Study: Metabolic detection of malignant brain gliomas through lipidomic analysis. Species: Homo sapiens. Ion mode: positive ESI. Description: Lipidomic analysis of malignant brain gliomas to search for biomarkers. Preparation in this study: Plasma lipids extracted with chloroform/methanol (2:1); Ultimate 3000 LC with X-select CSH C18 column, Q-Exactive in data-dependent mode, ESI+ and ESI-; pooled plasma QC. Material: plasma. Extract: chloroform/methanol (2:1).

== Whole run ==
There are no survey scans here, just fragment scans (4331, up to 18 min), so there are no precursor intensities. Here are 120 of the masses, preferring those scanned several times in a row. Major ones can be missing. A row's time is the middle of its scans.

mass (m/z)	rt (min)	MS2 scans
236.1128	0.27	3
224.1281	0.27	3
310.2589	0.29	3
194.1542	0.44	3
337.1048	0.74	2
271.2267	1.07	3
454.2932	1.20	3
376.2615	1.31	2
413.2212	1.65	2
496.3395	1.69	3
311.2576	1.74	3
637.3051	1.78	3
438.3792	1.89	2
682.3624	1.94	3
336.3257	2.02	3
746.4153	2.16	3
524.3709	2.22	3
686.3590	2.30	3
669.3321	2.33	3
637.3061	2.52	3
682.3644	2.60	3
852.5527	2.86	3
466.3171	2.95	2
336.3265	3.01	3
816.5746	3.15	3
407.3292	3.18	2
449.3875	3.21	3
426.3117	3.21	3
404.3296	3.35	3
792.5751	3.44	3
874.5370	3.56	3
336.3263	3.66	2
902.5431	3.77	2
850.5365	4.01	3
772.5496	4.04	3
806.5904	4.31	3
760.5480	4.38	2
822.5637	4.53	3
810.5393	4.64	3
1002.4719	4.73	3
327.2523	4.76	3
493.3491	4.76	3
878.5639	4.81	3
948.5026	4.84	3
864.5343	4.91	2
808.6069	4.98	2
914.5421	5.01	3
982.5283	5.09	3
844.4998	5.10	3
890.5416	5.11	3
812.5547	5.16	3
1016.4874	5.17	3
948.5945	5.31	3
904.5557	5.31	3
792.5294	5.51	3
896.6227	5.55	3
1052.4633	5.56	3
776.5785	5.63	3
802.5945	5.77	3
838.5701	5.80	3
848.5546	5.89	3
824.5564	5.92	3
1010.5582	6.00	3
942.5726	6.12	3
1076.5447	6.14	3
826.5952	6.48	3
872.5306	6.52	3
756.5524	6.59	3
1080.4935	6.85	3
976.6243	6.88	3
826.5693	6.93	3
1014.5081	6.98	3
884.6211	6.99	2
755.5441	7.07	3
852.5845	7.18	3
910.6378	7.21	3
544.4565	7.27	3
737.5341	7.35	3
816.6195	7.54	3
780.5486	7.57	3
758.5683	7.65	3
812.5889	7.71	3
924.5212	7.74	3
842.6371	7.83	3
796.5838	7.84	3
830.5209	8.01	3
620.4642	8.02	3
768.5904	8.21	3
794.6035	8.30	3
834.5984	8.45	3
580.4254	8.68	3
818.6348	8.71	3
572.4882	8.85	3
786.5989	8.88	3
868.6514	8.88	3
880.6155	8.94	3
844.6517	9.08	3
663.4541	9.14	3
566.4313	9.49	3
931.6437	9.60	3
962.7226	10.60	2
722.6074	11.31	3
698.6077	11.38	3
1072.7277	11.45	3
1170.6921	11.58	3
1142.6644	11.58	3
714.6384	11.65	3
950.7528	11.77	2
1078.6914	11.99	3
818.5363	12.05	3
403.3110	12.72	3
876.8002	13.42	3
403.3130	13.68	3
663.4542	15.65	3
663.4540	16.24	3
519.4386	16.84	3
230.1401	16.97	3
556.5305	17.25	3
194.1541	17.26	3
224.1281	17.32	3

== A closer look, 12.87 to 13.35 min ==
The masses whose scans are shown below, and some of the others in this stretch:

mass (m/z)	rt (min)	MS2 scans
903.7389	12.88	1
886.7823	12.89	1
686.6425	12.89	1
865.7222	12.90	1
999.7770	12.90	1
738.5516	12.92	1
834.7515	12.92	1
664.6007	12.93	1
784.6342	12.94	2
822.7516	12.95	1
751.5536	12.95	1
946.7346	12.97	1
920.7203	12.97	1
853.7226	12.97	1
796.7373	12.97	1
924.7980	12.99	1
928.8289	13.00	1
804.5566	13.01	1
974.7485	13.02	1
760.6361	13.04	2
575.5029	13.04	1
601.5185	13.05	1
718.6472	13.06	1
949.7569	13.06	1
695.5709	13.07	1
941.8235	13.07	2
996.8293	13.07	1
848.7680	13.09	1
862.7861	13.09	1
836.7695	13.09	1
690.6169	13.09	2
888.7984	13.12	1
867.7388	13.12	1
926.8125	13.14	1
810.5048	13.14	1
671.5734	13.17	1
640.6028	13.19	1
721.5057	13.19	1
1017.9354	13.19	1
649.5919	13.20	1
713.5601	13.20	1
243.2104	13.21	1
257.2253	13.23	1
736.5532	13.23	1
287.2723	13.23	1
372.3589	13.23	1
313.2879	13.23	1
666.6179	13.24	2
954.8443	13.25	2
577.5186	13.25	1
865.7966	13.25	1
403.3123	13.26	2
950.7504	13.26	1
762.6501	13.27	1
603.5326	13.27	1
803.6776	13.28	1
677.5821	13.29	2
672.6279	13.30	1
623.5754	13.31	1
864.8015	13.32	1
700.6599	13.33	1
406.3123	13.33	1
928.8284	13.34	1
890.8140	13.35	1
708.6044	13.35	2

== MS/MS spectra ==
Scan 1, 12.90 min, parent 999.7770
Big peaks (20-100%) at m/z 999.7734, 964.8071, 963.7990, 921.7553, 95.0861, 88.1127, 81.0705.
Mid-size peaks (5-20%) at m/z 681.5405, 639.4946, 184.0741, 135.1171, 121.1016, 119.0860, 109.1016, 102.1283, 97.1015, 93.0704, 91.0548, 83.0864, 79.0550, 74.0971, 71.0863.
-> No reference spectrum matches. No formula scored well. Precursor loses HCl to 963.7990. By mass alone: 135.1171 C10H15+, 121.1016 C9H13+, 119.0860 C9H11+, 109.1016 C8H13+, 102.1283 C6H16N+, 97.1015 C7H13+, 95.0861 C7H11+, 93.0704 C7H9+, 91.0548 C7H7+, 88.1127 C5H14N+, 83.0864 C6H11+, 81.0705 C6H9+, 79.0550 C6H7+, 74.0971 C4H12N+, 71.0863 C5H11+.

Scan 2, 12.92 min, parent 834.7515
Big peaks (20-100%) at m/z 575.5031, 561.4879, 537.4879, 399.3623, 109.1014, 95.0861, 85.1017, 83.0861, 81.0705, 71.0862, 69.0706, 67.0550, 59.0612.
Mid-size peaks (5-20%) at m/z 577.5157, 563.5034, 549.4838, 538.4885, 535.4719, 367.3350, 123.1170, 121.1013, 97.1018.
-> Level 3: TG 49:2 | C52H96O6 | [M+NH4]+.
Peak formulas, by exact mass: 575.5031: C37H67O4+; 563.5034: C36H67O4+; 561.4879: C36H65O4+; 537.4879: C34H65O4+; 535.4719: C34H63O4+; 399.3623: C28H47O+; 367.3350: C27H43+; 123.1170: C9H15+; 121.1013: C9H13+; 109.1014: C8H13+; 97.1018: C7H13+; 95.0861: C7H11+; 85.1017: C6H13+; 83.0861: C6H11+; 81.0705: C6H9+; 71.0862: C5H11+; 69.0706: C5H9+; 67.0550: C5H7+

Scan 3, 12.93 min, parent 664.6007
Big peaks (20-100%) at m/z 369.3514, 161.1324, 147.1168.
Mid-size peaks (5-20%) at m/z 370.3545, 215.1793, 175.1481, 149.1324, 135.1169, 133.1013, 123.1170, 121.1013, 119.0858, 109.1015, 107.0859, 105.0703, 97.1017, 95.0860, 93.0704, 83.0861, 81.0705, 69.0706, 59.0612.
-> Fragments are those of a cholesteryl ester. Mass fits CE 18:3, C45H74O2, as [M+NH4]+.
Peak formulas, by exact mass: 369.3514: C27H45+; 215.1793: C16H23+; 175.1481: C13H19+; 161.1324: C12H17+; 149.1324: C11H17+; 147.1168: C11H15+; 135.1169: C10H15+; 133.1013: C10H13+; 123.1170: C9H15+; 121.1013: C9H13+; 119.0858: C9H11+; 109.1015: C8H13+; 107.0859: C8H11+; 105.0703: C8H9+; 97.1017: C7H13+; 95.0860: C7H11+; 93.0704: C7H9+; 83.0861: C6H11+; 81.0705: C6H9+; 69.0706: C5H9+

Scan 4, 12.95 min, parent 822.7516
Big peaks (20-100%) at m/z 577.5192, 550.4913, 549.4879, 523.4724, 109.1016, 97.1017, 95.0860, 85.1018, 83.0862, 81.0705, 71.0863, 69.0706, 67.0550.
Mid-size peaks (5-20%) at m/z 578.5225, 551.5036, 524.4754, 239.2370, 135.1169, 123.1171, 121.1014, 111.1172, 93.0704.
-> triacylglycerol; TG 48:1; C51H96O6; [M+NH4]+.
Peak formulas, by exact mass: 577.5192: C37H69O4+; 551.5036: C35H67O4+; 549.4879: C35H65O4+; 523.4724: C33H63O4+; 239.2370: C16H31O+; 135.1169: C10H15+; 123.1171: C9H15+; 121.1014: C9H13+; 111.1172: C8H15+; 109.1016: C8H13+; 97.1017: C7H13+; 95.0860: C7H11+; 93.0704: C7H9+; 85.1018: C6H13+; 83.0862: C6H11+; 81.0705: C6H9+; 71.0863: C5H11+; 69.0706: C5H9+; 67.0550: C5H7+

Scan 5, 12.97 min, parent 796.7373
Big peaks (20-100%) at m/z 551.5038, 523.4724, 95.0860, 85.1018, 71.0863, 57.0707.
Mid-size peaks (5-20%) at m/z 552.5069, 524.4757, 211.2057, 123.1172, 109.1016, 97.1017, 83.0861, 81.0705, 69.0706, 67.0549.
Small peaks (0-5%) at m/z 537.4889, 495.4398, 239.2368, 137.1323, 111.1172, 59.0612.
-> triacylglycerol; TG 46:0; C49H94O6; [M+NH4]+.
Peak formulas, by exact mass: 551.5038: C35H67O4+; 523.4724: C33H63O4+; 239.2368: C16H31O+; 211.2057: C14H27O+; 123.1172: C9H15+; 109.1016: C8H13+; 97.1017: C7H13+; 95.0860: C7H11+; 85.1018: C6H13+; 83.0861: C6H11+; 81.0705: C6H9+; 71.0863: C5H11+; 69.0706: C5H9+; 67.0549: C5H7+; 57.0707: C4H9+

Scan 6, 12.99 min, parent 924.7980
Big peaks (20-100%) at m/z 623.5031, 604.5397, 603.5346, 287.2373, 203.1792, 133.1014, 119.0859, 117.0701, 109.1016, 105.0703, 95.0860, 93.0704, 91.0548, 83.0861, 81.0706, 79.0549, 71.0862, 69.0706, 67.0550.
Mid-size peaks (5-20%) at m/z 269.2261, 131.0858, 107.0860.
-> triacylglycerol; TG 56:6; C59H102O6; [M+NH4]+.
Peak formulas, by exact mass: 623.5031: C41H67O4+; 603.5346: C39H71O4+; 287.2373: C20H31O+; 269.2261: C20H29+; 203.1792: C15H23+; 133.1014: C10H13+; 131.0858: C10H11+; 119.0859: C9H11+; 117.0701: C9H9+; 109.1016: C8H13+; 107.0860: C8H11+; 105.0703: C8H9+; 95.0860: C7H11+; 93.0704: C7H9+; 91.0548: C7H7+; 83.0861: C6H11+; 81.0706: C6H9+; 79.0549: C6H7+; 71.0862: C5H11+; 69.0706: C5H9+; 67.0550: C5H7+

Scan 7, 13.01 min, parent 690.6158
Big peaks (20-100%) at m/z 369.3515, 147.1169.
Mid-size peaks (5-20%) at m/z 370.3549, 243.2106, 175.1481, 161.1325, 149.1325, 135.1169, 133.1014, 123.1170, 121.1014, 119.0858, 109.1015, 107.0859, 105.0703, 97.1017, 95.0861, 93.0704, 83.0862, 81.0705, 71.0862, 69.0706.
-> cholesteryl ester; CE 20:4; C47H76O2; [M+NH4]+.
Peak formulas, by exact mass: 369.3515: C27H45+; 243.2106: C18H27+; 175.1481: C13H19+; 161.1325: C12H17+; 149.1325: C11H17+; 147.1169: C11H15+; 135.1169: C10H15+; 133.1014: C10H13+; 123.1170: C9H15+; 121.1014: C9H13+; 119.0858: C9H11+; 109.1015: C8H13+; 107.0859: C8H11+; 105.0703: C8H9+; 97.1017: C7H13+; 95.0861: C7H11+; 93.0704: C7H9+; 83.0862: C6H11+; 81.0705: C6H9+; 71.0862: C5H11+; 69.0706: C5H9+

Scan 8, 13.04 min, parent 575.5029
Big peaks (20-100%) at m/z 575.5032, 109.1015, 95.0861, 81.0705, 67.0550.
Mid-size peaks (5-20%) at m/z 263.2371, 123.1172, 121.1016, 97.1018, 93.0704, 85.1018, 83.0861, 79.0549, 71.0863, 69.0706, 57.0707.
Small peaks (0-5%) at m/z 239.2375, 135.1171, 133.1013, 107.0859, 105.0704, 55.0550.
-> The ion is C37H67O4+. Class: Glycerolipids.
Peak formulas, by exact mass: 575.5032: C37H67O4+ (precursor); 263.2371: C18H31O+; 239.2375: C16H31O+; 135.1171: C10H15+; 133.1013: C10H13+; 123.1172: C9H15+; 121.1016: C9H13+; 109.1015: C8H13+; 107.0859: C8H11+; 105.0704: C8H9+; 97.1018: C7H13+; 95.0861: C7H11+; 93.0704: C7H9+; 85.1018: C6H13+; 83.0861: C6H11+; 81.0705: C6H9+; 79.0549: C6H7+; 71.0863: C5H11+; 69.0706: C5H9+; 67.0550: C5H7+; 57.0707: C4H9+; 55.0550: C4H7+

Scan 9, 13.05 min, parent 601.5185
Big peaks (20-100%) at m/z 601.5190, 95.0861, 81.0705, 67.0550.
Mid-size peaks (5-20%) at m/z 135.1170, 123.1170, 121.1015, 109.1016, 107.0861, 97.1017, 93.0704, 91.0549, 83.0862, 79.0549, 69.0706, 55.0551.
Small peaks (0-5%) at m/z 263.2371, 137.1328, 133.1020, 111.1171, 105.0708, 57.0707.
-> Ion C39H69O4+, likely [M+H-H2O]+ of C39H70O5; structure open. Class: Glycerolipids.
Peak formulas, by exact mass: 601.5190: C39H69O4+ (precursor); 263.2371: C18H31O+; 137.1328: C10H17+; 135.1170: C10H15+; 133.1020: C10H13+; 123.1170: C9H15+; 121.1015: C9H13+; 111.1171: C8H15+; 109.1016: C8H13+; 107.0861: C8H11+; 105.0708: C8H9+; 97.1017: C7H13+; 95.0861: C7H11+; 93.0704: C7H9+; 91.0549: C7H7+; 83.0862: C6H11+; 81.0705: C6H9+; 79.0549: C6H7+; 69.0706: C5H9+; 67.0550: C5H7+; 57.0707: C4H9+; 55.0551: C4H7+

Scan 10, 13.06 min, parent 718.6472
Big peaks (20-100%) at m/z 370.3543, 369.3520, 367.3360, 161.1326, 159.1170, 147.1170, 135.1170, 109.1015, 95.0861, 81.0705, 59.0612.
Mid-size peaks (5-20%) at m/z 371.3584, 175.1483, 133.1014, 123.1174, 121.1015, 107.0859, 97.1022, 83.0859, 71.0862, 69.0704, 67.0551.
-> Fragments are those of a cholesteryl ester. Mass fits CE 22:4, C49H80O2, as [M+NH4]+.
Peak formulas, by exact mass: 369.3520: C27H45+; 367.3360: C27H43+; 175.1483: C13H19+; 161.1326: C12H17+; 159.1170: C12H15+; 147.1170: C11H15+; 135.1170: C10H15+; 133.1014: C10H13+; 123.1174: C9H15+; 121.1015: C9H13+; 109.1015: C8H13+; 107.0859: C8H11+; 97.1022: C7H13+; 95.0861: C7H11+; 83.0859: C6H11+; 81.0705: C6H9+; 71.0862: C5H11+; 69.0704: C5H9+; 67.0551: C5H7+

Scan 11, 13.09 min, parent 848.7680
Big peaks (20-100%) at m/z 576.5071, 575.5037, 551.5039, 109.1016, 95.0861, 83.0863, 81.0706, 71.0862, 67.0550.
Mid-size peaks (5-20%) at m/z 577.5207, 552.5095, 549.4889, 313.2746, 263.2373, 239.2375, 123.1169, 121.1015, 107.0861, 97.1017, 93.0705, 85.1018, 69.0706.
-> Lipid: TG 50:2 (C53H98O6, [M+NH4]+).
Peak formulas, by exact mass: 577.5207: C37H69O4+; 575.5037: C37H67O4+; 551.5039: C35H67O4+; 549.4889: C35H65O4+; 313.2746: C19H37O3+; 263.2373: C18H31O+; 239.2375: C16H31O+; 123.1169: C9H15+; 121.1015: C9H13+; 109.1016: C8H13+; 107.0861: C8H11+; 97.1017: C7H13+; 95.0861: C7H11+; 93.0705: C7H9+; 85.1018: C6H13+; 83.0863: C6H11+; 81.0706: C6H9+; 71.0862: C5H11+; 69.0706: C5H9+; 67.0550: C5H7+

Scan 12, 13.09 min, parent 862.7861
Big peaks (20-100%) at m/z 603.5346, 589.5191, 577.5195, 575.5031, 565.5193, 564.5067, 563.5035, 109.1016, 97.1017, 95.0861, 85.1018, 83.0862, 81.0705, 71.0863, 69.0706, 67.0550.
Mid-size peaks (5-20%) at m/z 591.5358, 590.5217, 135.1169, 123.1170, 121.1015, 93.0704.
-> Level 3: TG 51:2 | C54H100O6 | [M+NH4]+.
Peak formulas, by exact mass: 603.5346: C39H71O4+; 591.5358: C38H71O4+; 589.5191: C38H69O4+; 577.5195: C37H69O4+; 575.5031: C37H67O4+; 565.5193: C36H69O4+; 563.5035: C36H67O4+; 135.1169: C10H15+; 123.1170: C9H15+; 121.1015: C9H13+; 109.1016: C8H13+; 97.1017: C7H13+; 95.0861: C7H11+; 93.0704: C7H9+; 85.1018: C6H13+; 83.0862: C6H11+; 81.0705: C6H9+; 71.0863: C5H11+; 69.0706: C5H9+; 67.0550: C5H7+

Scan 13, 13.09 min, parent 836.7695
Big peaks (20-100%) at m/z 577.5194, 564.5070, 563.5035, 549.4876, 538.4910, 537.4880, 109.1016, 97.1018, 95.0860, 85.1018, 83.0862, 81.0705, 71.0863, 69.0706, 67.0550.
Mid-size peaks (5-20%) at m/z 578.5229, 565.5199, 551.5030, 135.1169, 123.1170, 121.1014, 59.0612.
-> Level 3: TG 49:1 | C52H98O6 | [M+NH4]+.
Peak formulas, by exact mass: 577.5194: C37H69O4+; 565.5199: C36H69O4+; 563.5035: C36H67O4+; 551.5030: C35H67O4+; 549.4876: C35H65O4+; 537.4880: C34H65O4+; 135.1169: C10H15+; 123.1170: C9H15+; 121.1014: C9H13+; 109.1016: C8H13+; 97.1018: C7H13+; 95.0860: C7H11+; 85.1018: C6H13+; 83.0862: C6H11+; 81.0705: C6H9+; 71.0863: C5H11+; 69.0706: C5H9+; 67.0550: C5H7+

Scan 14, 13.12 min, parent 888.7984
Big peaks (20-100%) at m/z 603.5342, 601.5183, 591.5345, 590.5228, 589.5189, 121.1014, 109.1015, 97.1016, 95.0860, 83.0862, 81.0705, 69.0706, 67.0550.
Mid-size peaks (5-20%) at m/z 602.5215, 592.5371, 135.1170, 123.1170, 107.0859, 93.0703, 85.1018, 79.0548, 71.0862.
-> triacylglycerol; TG 53:3; C56H102O6; [M+NH4]+.
Peak formulas, by exact mass: 603.5342: C39H71O4+; 601.5183: C39H69O4+; 591.5345: C38H71O4+; 589.5189: C38H69O4+; 135.1170: C10H15+; 123.1170: C9H15+; 121.1014: C9H13+; 109.1015: C8H13+; 107.0859: C8H11+; 97.1016: C7H13+; 95.0860: C7H11+; 93.0703: C7H9+; 85.1018: C6H13+; 83.0862: C6H11+; 81.0705: C6H9+; 79.0548: C6H7+; 71.0862: C5H11+; 69.0706: C5H9+; 67.0550: C5H7+

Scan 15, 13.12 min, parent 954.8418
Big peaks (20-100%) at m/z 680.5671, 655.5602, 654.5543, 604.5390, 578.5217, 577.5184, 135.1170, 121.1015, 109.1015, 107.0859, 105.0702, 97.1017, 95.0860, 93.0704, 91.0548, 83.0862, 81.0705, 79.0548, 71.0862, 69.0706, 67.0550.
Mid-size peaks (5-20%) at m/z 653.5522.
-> The ion is C61H112NO6+. Class: Glycerolipids.
Peak formulas, by exact mass: 655.5602: C42H73NO4+•; 653.5522: C43H73O4+; 577.5184: C37H69O4+; 135.1170: C10H15+; 121.1015: C9H13+; 109.1015: C8H13+; 107.0859: C8H11+; 105.0702: C8H9+; 97.1017: C7H13+; 95.0860: C7H11+; 93.0704: C7H9+; 91.0548: C7H7+; 83.0862: C6H11+; 81.0705: C6H9+; 79.0548: C6H7+; 71.0862: C5H11+; 69.0706: C5H9+; 67.0550: C5H7+

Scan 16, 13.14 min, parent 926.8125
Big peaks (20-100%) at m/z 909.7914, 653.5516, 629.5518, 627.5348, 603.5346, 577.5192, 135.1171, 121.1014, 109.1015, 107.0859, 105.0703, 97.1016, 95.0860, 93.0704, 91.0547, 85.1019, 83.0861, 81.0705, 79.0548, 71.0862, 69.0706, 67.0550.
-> triacylglycerol; TG 56:5; C59H104O6; [M+NH4]+.
Peak formulas, by exact mass: 909.7914: C59H105O6+ (NH3 lost); 653.5516: C43H73O4+; 629.5518: C41H73O4+; 627.5348: C41H71O4+; 603.5346: C39H71O4+; 577.5192: C37H69O4+; 135.1171: C10H15+; 121.1014: C9H13+; 109.1015: C8H13+; 107.0859: C8H11+; 105.0703: C8H9+; 97.1016: C7H13+; 95.0860: C7H11+; 93.0704: C7H9+; 91.0547: C7H7+; 85.1019: C6H13+; 83.0861: C6H11+; 81.0705: C6H9+; 79.0548: C6H7+; 71.0862: C5H11+; 69.0706: C5H9+; 67.0550: C5H7+

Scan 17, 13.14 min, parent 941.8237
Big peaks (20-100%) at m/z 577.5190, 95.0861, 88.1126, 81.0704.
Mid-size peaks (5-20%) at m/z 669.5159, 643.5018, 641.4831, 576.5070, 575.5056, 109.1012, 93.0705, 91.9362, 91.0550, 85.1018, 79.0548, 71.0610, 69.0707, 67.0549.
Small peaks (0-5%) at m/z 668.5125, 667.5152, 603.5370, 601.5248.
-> The ion is C59H109N2O6+. Another ion of the same compound would help confirm this.
Peak formulas, by exact mass: 643.5018: C39H67N2O5+; 601.5248: C39H69O4+; 575.5056: C37H67O4+; 109.1012: C8H13+; 95.0861: C7H11+; 93.0705: C7H9+; 91.0550: C7H7+; 88.1126: C5H14N+; 85.1018: C6H13+; 81.0704: C6H9+; 79.0548: C6H7+; 71.0610: C3H7N2+; 69.0707: C5H9+; 67.0549: C5H7+

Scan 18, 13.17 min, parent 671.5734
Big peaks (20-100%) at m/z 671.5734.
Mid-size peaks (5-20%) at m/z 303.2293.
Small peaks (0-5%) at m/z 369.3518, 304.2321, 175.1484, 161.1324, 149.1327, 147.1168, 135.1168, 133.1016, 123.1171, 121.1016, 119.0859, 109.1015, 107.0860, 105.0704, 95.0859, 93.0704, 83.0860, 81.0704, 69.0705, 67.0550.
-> Ion C45H76NaO2+, likely [M+Na]+ of C45H76O2; structure open. Class: Steroids and steroid derivatives.
Peak formulas, by exact mass: 671.5734: C45H76NaO2+ (precursor); 303.2293: C18H32NaO2+; 175.1484: C13H19+; 161.1324: C12H17+; 149.1327: C11H17+; 147.1168: C11H15+; 135.1168: C10H15+; 133.1016: C10H13+; 123.1171: C9H15+; 121.1016: C9H13+; 119.0859: C9H11+; 109.1015: C8H13+; 107.0860: C8H11+; 105.0704: C8H9+; 95.0859: C7H11+; 93.0704: C7H9+; 83.0860: C6H11+; 81.0704: C6H9+; 69.0705: C5H9+; 67.0550: C5H7+

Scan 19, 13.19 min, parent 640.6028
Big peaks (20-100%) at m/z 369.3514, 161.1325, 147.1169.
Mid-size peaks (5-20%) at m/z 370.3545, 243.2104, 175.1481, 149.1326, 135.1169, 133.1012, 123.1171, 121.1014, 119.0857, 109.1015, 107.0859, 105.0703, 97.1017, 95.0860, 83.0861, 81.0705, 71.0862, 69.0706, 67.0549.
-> CE 16:1, C43H74O2, [M+NH4]+; cholesteryl ester by its class-specific fragments.
Peak formulas, by exact mass: 369.3514: C27H45+; 243.2104: C18H27+; 175.1481: C13H19+; 161.1325: C12H17+; 149.1326: C11H17+; 147.1169: C11H15+; 135.1169: C10H15+; 133.1012: C10H13+; 123.1171: C9H15+; 121.1014: C9H13+; 119.0857: C9H11+; 109.1015: C8H13+; 107.0859: C8H11+; 105.0703: C8H9+; 97.1017: C7H13+; 95.0860: C7H11+; 83.0861: C6H11+; 81.0705: C6H9+; 71.0862: C5H11+; 69.0706: C5H9+; 67.0549: C5H7+

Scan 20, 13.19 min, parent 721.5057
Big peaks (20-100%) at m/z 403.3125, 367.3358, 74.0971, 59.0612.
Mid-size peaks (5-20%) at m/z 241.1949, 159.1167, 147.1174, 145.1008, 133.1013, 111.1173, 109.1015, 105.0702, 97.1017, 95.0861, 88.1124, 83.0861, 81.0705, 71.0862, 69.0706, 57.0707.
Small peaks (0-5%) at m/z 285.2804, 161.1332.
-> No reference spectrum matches. No formula scored well. By mass alone: 147.1174 C11H15+, 133.1013 C10H13+, 111.1173 C8H15+, 109.1015 C8H13+, 105.0702 C8H9+, 97.1017 C7H13+, 95.0861 C7H11+, 88.1124 C5H14N+, 83.0861 C6H11+, 81.0705 C6H9+, 74.0971 C4H12N+, 71.0862 C5H11+, 69.0706 C5H9+, 59.0612 C2H7N2+, 57.0707 C4H9+.

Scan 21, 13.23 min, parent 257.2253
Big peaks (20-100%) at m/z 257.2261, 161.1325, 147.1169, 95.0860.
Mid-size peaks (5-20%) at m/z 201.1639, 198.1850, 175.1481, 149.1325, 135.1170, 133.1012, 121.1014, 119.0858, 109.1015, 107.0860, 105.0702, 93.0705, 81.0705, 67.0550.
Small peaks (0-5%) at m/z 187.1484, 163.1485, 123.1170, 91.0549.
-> The ion is C19H29+. Class: Steroids and steroid derivatives.
Peak formulas, by exact mass: 257.2261: C19H29+ (precursor); 201.1639: C15H21+ (C4H8 lost); 187.1484: C14H19+ (C5H10 lost); 175.1481: C13H19+ (C6H10 lost); 163.1485: C12H19+ (C7H10 lost); 161.1325: C12H17+ (C7H12 lost); 149.1325: C11H17+ (C8H12 lost); 147.1169: C11H15+ (C8H14 lost); 135.1170: C10H15+ (C9H14 lost); 133.1012: C10H13+ (C9H16 lost); 123.1170: C9H15+ (C10H14 lost); 121.1014: C9H13+ (C10H16 lost); 119.0858: C9H11+ (C10H18 lost); 109.1015: C8H13+ (C11H16 lost); 107.0860: C8H11+ (C11H18 lost); 105.0702: C8H9+ (C11H20 lost); 95.0860: C7H11+ (C12H18 lost); 93.0705: C7H9+ (C12H20 lost); 91.0549: C7H7+ (C12H22 lost); 81.0705: C6H9+ (C13H20 lost); 67.0550: C5H7+ (C14H22 lost)
Chance of each structure: Androstane-3,17-diol, CC12CCC3C(CCC4CC(O)CCC43C)C1CCC2O as [M+H-2H2O]+, p=0.17; CC12CCCC1C1CC=C3CC(O)CCC3(C)C1CC2 as [M+H-H2O]+, p=0.09; CC12CCCC=C1CCC1C2CCC2(C)C(O)CCC12 as [M+H-H2O]+, p=0.09; other, p=0.65

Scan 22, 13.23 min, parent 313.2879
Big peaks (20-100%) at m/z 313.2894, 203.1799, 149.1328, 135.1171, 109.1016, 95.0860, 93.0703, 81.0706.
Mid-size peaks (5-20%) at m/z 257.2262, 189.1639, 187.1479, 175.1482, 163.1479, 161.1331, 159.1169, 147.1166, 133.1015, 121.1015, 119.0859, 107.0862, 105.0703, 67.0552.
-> The ion is C23H37+.
Peak formulas, by exact mass: 313.2894: C23H37+ (precursor); 257.2262: C19H29+ (C4H8 lost); 203.1799: C15H23+ (C8H14 lost); 189.1639: C14H21+ (C9H16 lost); 187.1479: C14H19+ (C9H18 lost); 175.1482: C13H19+ (C10H18 lost); 163.1479: C12H19+ (C11H18 lost); 161.1331: C12H17+ (C11H20 lost); 159.1169: C12H15+ (C11H22 lost); 149.1328: C11H17+ (C12H20 lost); 147.1166: C11H15+ (C12H22 lost); 135.1171: C10H15+ (C13H22 lost); 133.1015: C10H13+ (C13H24 lost); 121.1015: C9H13+ (C14H24 lost); 119.0859: C9H11+ (C14H26 lost); 109.1016: C8H13+; 107.0862: C8H11+; 105.0703: C8H9+; 95.0860: C7H11+; 93.0703: C7H9+; 81.0706: C6H9+; 67.0552: C5H7+

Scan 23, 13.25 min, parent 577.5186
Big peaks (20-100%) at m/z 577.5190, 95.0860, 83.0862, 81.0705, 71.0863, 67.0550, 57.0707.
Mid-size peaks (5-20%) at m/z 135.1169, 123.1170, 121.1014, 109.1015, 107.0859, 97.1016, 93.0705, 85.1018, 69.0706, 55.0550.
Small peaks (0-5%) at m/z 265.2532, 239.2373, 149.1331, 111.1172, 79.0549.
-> The ion is C37H69O4+. Class: Glycerolipids.
Peak formulas, by exact mass: 577.5190: C37H69O4+ (precursor); 265.2532: C18H33O+; 239.2373: C16H31O+; 149.1331: C11H17+; 135.1169: C10H15+; 123.1170: C9H15+; 121.1014: C9H13+; 111.1172: C8H15+; 109.1015: C8H13+; 107.0859: C8H11+; 97.1016: C7H13+; 95.0860: C7H11+; 93.0705: C7H9+; 85.1018: C6H13+; 83.0862: C6H11+; 81.0705: C6H9+; 79.0549: C6H7+; 71.0863: C5H11+; 69.0706: C5H9+; 67.0550: C5H7+; 57.0707: C4H9+; 55.0550: C4H7+

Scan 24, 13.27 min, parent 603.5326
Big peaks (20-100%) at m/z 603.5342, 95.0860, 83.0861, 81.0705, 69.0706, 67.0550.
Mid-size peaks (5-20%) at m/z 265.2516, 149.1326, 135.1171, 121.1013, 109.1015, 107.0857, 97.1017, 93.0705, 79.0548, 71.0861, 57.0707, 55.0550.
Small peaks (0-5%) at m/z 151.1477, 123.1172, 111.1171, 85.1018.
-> Ion C39H71O4+, likely [M+H-H2O]+ of C39H72O5; structure open.
Peak formulas, by exact mass: 603.5342: C39H71O4+ (precursor); 265.2516: C18H33O+; 151.1477: C11H19+; 149.1326: C11H17+; 135.1171: C10H15+; 123.1172: C9H15+; 121.1013: C9H13+; 111.1171: C8H15+; 109.1015: C8H13+; 107.0857: C8H11+; 97.1017: C7H13+; 95.0860: C7H11+; 93.0705: C7H9+; 85.1018: C6H13+; 83.0861: C6H11+; 81.0705: C6H9+; 79.0548: C6H7+; 71.0861: C5H11+; 69.0706: C5H9+; 67.0550: C5H7+; 57.0707: C4H9+; 55.0550: C4H7+

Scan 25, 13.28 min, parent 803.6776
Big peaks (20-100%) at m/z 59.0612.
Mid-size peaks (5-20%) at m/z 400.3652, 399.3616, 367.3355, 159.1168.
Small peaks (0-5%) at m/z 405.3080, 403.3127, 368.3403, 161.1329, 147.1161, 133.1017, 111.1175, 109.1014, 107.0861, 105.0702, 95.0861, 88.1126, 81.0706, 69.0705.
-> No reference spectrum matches. No formula scored well. By mass alone: 159.1168 C12H15+, 59.0612 C2H7N2+.

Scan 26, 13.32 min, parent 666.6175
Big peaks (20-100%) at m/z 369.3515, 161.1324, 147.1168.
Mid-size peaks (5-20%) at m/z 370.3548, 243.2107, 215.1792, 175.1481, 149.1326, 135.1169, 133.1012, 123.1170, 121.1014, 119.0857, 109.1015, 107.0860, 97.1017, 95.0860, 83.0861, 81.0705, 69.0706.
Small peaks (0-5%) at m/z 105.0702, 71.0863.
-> Lipid: CE 18:2 (C45H76O2, [M+NH4]+).
Peak formulas, by exact mass: 369.3515: C27H45+; 243.2107: C18H27+; 215.1792: C16H23+; 175.1481: C13H19+; 161.1324: C12H17+; 149.1326: C11H17+; 147.1168: C11H15+; 135.1169: C10H15+; 133.1012: C10H13+; 123.1170: C9H15+; 121.1014: C9H13+; 119.0857: C9H11+; 109.1015: C8H13+; 107.0860: C8H11+; 105.0702: C8H9+; 97.1017: C7H13+; 95.0860: C7H11+; 83.0861: C6H11+; 81.0705: C6H9+; 71.0863: C5H11+; 69.0706: C5H9+

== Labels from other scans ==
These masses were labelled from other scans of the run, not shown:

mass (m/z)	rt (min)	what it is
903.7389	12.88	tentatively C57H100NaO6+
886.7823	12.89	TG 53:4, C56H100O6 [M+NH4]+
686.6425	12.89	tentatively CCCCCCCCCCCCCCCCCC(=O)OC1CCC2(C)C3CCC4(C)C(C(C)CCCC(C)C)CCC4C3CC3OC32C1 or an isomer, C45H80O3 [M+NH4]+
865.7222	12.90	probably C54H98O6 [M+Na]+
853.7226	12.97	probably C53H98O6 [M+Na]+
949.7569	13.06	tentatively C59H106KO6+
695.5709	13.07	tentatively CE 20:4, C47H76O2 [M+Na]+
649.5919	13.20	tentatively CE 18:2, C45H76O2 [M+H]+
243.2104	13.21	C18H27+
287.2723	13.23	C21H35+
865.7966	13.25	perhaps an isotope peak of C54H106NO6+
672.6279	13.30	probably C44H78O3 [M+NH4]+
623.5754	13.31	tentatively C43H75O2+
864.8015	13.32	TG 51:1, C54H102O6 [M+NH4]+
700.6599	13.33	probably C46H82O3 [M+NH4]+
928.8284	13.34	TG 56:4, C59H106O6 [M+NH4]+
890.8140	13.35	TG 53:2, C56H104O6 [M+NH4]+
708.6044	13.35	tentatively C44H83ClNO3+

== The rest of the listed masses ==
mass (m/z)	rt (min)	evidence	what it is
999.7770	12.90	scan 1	no label
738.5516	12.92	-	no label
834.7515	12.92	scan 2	TG 49:2, C52H96O6 [M+NH4]+
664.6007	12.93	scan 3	CE 18:3, C45H74O2 [M+NH4]+
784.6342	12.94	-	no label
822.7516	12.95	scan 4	TG 48:1, C51H96O6 [M+NH4]+
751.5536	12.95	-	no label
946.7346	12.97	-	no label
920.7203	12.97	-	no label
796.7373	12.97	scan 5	TG 46:0, C49H94O6 [M+NH4]+
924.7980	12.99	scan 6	TG 56:6, C59H102O6 [M+NH4]+
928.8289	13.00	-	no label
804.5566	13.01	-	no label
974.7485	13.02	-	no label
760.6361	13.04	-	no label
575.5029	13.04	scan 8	C37H67O4+
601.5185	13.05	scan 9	probably C39H70O5 [M+H-H2O]+
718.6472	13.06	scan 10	CE 22:4, C49H80O2 [M+NH4]+
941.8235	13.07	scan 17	probably C59H109N2O6+
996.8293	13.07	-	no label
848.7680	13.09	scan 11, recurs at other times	TG 50:2, C53H98O6 [M+NH4]+ (perhaps background, or a peak's tail)
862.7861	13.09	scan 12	TG 51:2, C54H100O6 [M+NH4]+
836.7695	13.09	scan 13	TG 49:1, C52H98O6 [M+NH4]+
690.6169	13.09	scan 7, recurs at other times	CE 20:4, C47H76O2 [M+NH4]+ (perhaps background, or a peak's tail)
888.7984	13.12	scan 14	TG 53:3, C56H102O6 [M+NH4]+
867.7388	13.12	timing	probably [M+Na]+ of the molecule that gives 862.7861 (TG 51:2)
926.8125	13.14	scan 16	TG 56:5, C59H104O6 [M+NH4]+
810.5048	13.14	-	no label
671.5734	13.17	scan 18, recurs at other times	probably C45H76O2 [M+Na]+ (perhaps background, or a peak's tail)
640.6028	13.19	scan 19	CE 16:1, C43H74O2 [M+NH4]+
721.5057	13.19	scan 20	no label
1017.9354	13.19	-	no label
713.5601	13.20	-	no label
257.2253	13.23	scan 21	C19H29+
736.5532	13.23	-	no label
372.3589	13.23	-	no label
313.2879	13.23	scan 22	C23H37+
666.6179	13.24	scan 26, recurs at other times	CE 18:2, C45H76O2 [M+NH4]+ (perhaps background, or a peak's tail)
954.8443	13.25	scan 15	C61H112NO6+
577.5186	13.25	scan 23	C37H69O4+
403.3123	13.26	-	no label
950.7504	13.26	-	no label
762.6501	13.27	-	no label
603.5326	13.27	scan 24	probably C39H72O5 [M+H-H2O]+
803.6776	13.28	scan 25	no label
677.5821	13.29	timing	probably [M+Na]+ of the molecule that gives 672.6279 (C44H78O3)
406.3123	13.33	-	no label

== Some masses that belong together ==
- At 13.09 min, 2 masses probably come from one molecule, TG 51:2 (C54H100O6): 862.7861 [M+NH4]+ and 867.7388 [M+Na]+.
- At 13.30 min, 2 masses probably come from one molecule, C44H78O3: 672.6279 [M+NH4]+ and 677.5821 [M+Na]+.